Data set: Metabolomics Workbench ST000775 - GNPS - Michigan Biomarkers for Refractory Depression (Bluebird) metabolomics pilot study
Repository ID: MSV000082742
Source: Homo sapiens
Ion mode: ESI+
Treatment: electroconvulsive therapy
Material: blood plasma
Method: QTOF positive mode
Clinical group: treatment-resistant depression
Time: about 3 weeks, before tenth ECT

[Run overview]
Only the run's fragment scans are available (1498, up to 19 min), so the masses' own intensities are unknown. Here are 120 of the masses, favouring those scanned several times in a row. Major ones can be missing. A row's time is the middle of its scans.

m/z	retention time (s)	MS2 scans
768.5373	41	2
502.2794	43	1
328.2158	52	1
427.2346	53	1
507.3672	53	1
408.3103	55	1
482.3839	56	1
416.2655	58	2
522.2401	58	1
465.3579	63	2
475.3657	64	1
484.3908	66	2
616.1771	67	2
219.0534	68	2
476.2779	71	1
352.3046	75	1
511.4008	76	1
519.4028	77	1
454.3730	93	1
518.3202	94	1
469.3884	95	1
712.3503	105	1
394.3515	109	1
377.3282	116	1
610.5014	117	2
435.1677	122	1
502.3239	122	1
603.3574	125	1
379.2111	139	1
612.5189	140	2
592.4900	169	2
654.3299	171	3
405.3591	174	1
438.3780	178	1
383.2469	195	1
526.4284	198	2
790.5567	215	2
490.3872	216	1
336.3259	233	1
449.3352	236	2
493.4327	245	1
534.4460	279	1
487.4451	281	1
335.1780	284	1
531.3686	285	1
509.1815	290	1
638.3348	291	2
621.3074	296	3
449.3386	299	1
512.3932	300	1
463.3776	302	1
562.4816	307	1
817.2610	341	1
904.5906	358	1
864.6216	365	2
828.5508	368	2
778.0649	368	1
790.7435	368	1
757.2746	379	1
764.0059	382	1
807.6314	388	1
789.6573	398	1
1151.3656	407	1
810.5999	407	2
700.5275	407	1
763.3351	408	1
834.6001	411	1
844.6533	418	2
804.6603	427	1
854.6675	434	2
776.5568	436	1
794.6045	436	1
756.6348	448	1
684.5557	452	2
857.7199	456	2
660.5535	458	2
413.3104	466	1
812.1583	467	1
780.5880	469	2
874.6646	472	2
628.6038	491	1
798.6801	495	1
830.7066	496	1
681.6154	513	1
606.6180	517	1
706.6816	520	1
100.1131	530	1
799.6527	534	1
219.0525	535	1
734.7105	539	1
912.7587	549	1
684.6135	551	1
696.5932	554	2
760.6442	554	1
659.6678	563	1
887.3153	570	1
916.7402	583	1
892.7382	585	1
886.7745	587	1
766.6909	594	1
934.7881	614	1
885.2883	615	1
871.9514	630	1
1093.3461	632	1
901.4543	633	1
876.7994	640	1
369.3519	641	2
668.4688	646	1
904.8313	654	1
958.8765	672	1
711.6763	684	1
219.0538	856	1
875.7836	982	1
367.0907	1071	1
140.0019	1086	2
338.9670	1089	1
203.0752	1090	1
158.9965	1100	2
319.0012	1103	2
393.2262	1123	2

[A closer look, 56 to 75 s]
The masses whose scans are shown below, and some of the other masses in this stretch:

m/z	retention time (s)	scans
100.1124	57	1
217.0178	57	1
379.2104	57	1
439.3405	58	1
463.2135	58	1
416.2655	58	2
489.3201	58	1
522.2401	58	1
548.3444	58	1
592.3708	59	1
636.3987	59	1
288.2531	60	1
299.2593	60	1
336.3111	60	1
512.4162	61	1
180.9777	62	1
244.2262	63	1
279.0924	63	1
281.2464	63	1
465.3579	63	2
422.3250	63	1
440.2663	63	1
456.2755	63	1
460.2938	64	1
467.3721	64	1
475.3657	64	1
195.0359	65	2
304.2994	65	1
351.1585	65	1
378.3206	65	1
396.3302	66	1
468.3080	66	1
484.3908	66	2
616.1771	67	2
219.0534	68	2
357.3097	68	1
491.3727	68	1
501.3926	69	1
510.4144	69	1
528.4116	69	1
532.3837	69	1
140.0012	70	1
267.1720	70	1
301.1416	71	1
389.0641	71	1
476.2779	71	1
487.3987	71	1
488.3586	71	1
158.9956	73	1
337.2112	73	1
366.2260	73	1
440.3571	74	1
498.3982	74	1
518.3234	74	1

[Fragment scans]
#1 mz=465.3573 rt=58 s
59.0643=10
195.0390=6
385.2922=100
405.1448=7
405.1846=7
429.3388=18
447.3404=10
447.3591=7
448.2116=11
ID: Ion formula probably C28H49O5+. This scan alone may not settle the call.

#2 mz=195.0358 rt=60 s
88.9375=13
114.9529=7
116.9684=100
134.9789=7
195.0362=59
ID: Likely inorganic or metal-containing ion.

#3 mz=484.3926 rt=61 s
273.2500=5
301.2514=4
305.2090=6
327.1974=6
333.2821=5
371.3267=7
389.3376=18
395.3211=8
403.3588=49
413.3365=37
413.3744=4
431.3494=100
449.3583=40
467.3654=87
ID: Neutral losses: NH3 to 467.3654, H2O + NH3 to 449.3583. No formula scored well. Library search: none.

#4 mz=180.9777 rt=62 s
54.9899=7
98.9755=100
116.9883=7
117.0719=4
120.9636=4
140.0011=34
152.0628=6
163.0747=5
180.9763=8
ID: Likely inorganic or metal-containing ion.

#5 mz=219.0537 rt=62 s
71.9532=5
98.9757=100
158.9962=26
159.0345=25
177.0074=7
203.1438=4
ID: Likely metal adduct ion.

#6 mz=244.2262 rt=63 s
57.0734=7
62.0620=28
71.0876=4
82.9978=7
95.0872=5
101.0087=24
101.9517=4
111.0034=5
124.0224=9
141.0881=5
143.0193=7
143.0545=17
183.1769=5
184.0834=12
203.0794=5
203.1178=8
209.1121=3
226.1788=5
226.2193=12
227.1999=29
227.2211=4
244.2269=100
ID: The ion is C14H30NO2+.

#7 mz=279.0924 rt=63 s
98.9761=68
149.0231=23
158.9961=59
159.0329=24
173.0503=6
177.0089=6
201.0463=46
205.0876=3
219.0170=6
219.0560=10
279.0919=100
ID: The ion is C18H16OP+. Much of the strong signal is not assigned to this ion.

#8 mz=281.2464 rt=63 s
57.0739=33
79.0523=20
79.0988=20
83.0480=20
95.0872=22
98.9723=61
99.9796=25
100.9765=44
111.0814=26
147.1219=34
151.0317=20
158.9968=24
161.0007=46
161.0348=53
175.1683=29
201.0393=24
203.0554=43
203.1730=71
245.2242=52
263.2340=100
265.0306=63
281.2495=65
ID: Ion formula probably C18H33O2+. Much of the strong signal is not assigned to this ion.

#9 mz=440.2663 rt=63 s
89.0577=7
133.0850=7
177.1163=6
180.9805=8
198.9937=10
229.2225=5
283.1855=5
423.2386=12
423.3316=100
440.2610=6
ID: Ion formula probably C20H42NO7S+. This scan alone may not settle the call.

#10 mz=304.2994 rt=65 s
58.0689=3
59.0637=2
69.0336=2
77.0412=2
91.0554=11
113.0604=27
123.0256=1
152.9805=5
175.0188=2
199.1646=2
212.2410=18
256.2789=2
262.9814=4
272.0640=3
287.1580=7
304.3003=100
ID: Ion formula probably C21H38N+. The call may need more than this one scan.

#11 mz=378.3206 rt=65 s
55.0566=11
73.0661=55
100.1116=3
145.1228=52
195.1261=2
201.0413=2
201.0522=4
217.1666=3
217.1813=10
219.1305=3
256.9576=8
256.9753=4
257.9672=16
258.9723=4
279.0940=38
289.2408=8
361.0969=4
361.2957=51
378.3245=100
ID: Ion formula probably C20H44NO5+.

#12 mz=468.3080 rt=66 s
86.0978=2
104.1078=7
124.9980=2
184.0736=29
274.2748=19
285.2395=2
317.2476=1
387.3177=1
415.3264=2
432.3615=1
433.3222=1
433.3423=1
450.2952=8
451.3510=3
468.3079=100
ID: [M+H]+ of LPC 14:0, C22H46NO7P (rule-based lipid annotation). The spectrum gives chain length, not branching or attachment site.
Fragment ions: 468.3079 precursor; 317.2476 C21H33O2+; 274.2748 C16H36NO2+ loss of C6H11O5P; 184.0736 C5H15NO4P+; 104.1078 C5H14NO+

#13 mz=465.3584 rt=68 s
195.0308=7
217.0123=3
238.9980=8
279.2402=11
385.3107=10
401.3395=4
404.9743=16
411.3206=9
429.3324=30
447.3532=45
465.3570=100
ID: Ion formula probably C28H49O5+. This scan alone may not settle the call.

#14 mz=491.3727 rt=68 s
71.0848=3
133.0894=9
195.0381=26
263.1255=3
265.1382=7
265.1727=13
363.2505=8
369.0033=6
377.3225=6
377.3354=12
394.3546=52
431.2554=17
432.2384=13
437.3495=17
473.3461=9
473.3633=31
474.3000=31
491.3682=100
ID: Neutral losses: H2O to 473.3633. Low-mass fragments fit 71.0848 C5H11+. No formula scored well. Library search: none.

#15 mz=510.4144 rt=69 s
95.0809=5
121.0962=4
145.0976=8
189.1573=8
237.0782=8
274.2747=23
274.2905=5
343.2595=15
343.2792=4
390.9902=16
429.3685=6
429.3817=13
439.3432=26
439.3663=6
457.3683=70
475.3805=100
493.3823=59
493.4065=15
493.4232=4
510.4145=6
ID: Ion formula probably C30H56NO5+.
Fragment ions: 510.4145 precursor; 475.3805 C30H51O4+ loss of H2O + NH3; 457.3683 C30H49O3+ loss of 2 H2O + NH3; 439.3432 C26H47O5+ loss of C4H9N; 274.2747 C16H36NO2+

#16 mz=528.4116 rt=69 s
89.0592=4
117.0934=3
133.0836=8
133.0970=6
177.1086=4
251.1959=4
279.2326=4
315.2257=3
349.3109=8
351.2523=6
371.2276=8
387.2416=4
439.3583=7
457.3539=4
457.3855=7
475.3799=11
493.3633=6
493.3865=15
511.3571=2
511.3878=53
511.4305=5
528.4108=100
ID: Neutral losses: NH3 to 511.3878. Low-mass fragments fit 133.0970 C5H13N2O2+, 89.0592 C4H9O2+. No formula scored well. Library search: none.

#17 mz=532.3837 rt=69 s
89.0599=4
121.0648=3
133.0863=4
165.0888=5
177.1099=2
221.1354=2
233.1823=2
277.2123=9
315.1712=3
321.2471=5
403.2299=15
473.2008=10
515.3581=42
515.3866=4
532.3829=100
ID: The ion is C28H54NO8+. This scan alone may not settle the call.

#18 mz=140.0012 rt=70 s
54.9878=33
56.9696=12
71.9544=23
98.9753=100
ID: Likely inorganic or metal-containing ion.

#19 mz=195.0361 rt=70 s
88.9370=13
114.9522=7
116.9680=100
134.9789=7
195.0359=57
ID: Likely inorganic or metal-containing ion.

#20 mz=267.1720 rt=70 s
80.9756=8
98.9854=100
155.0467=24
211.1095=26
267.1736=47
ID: Tributyl phosphate, CCCCOP(=O)(OCCCC)OCCCC; C12H27O4P, [M+H]+. No standard was run.
Fragment ions: 267.1736 precursor; 211.1095 C8H20O4P+ (piece *OP(=O)(OCCCC)OCCCC); 155.0467 C4H12O4P+ loss of C8H16; 98.9854 H4O4P+ loss of C12H24
Ranked candidates for C12H27O4P [M+H]+: Tributyl phosphate, CCCCOP(=O)(OCCCC)OCCCC, p=92%; something else, p=8%

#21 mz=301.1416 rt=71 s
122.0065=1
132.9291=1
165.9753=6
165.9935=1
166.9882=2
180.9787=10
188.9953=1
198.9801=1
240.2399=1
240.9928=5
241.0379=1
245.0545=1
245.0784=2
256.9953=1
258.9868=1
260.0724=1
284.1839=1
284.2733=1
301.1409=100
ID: Ion formula probably C16H22NaO4+.

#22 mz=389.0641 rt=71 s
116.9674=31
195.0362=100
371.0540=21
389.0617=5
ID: The ion at 195.0362 would be the monomer if this is a proton-bound dimer. Neutral losses: H2O to 371.0540. No formula scored well. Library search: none.

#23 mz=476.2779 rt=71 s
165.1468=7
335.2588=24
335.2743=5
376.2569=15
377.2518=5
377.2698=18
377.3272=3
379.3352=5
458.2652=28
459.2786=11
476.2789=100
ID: LPE 18:3, C23H42NO7P, [M+H]+; lysophosphatidylethanolamine by its class-specific fragments.
Fragment ions: 476.2789 precursor; 458.2652 C23H41NO6P+ loss of H2O; 377.2698 C23H37O4+; 335.2588 C21H35O3+ loss of C2H8NO4P

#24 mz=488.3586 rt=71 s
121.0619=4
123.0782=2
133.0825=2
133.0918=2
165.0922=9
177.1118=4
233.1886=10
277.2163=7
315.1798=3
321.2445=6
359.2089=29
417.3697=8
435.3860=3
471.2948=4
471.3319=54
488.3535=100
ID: Neutral losses: NH3 to 471.3319. Low-mass fragments fit 165.0922 C10H13O2+. No formula scored well. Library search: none.

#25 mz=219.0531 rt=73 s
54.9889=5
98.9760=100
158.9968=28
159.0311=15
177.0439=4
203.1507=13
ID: Likely metal adduct ion.

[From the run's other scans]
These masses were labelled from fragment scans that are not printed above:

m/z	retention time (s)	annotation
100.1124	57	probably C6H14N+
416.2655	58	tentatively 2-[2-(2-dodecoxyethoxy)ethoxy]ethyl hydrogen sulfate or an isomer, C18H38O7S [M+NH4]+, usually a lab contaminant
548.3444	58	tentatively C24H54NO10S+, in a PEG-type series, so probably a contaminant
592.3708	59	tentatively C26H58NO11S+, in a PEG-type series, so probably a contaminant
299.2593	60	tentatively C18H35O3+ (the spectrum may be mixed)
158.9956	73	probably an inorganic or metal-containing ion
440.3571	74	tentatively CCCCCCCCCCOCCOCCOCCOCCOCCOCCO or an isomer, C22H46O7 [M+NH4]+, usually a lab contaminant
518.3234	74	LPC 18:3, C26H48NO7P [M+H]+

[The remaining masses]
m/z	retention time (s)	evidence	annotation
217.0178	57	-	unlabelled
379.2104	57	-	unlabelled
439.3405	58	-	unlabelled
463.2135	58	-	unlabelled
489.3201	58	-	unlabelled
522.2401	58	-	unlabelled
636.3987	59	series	probably an ethoxylated polymer, in a series with steps of C2H4O
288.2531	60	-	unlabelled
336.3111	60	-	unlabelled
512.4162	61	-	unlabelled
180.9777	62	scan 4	probably an inorganic or metal-containing ion
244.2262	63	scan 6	probably C14H30NO2+
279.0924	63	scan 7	probably C18H16OP+ (the spectrum may be mixed)
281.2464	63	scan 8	tentatively C18H33O2+ (the spectrum may be mixed)
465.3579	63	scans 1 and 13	tentatively C28H49O5+
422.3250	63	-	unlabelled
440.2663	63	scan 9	tentatively C20H42NO7S+
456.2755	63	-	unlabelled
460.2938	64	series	probably an ethoxylated polymer, in a series with steps of C2H4O
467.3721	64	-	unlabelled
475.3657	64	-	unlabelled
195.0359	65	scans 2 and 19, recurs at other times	probably an inorganic or metal-containing ion (perhaps background, or a peak's tail)
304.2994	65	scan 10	tentatively C21H38N+
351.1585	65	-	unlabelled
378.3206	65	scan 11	tentatively C20H44NO5+
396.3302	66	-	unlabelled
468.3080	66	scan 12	LPC 14:0, C22H46NO7P [M+H]+
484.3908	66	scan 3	unlabelled
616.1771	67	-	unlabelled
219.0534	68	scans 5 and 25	probably a metal adduct ion
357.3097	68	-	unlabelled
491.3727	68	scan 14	unlabelled
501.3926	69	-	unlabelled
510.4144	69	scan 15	tentatively C30H56NO5+
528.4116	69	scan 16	unlabelled
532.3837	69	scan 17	probably C28H54NO8+
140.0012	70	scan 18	probably an inorganic or metal-containing ion
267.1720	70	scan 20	Tributyl phosphate, C12H27O4P [M+H]+, usually a lab contaminant
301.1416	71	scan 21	tentatively C16H22NaO4+
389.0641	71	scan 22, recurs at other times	unlabelled (perhaps background, or a peak's tail)
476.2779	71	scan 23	LPE 18:3, C23H42NO7P [M+H]+
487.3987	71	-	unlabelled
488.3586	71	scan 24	unlabelled
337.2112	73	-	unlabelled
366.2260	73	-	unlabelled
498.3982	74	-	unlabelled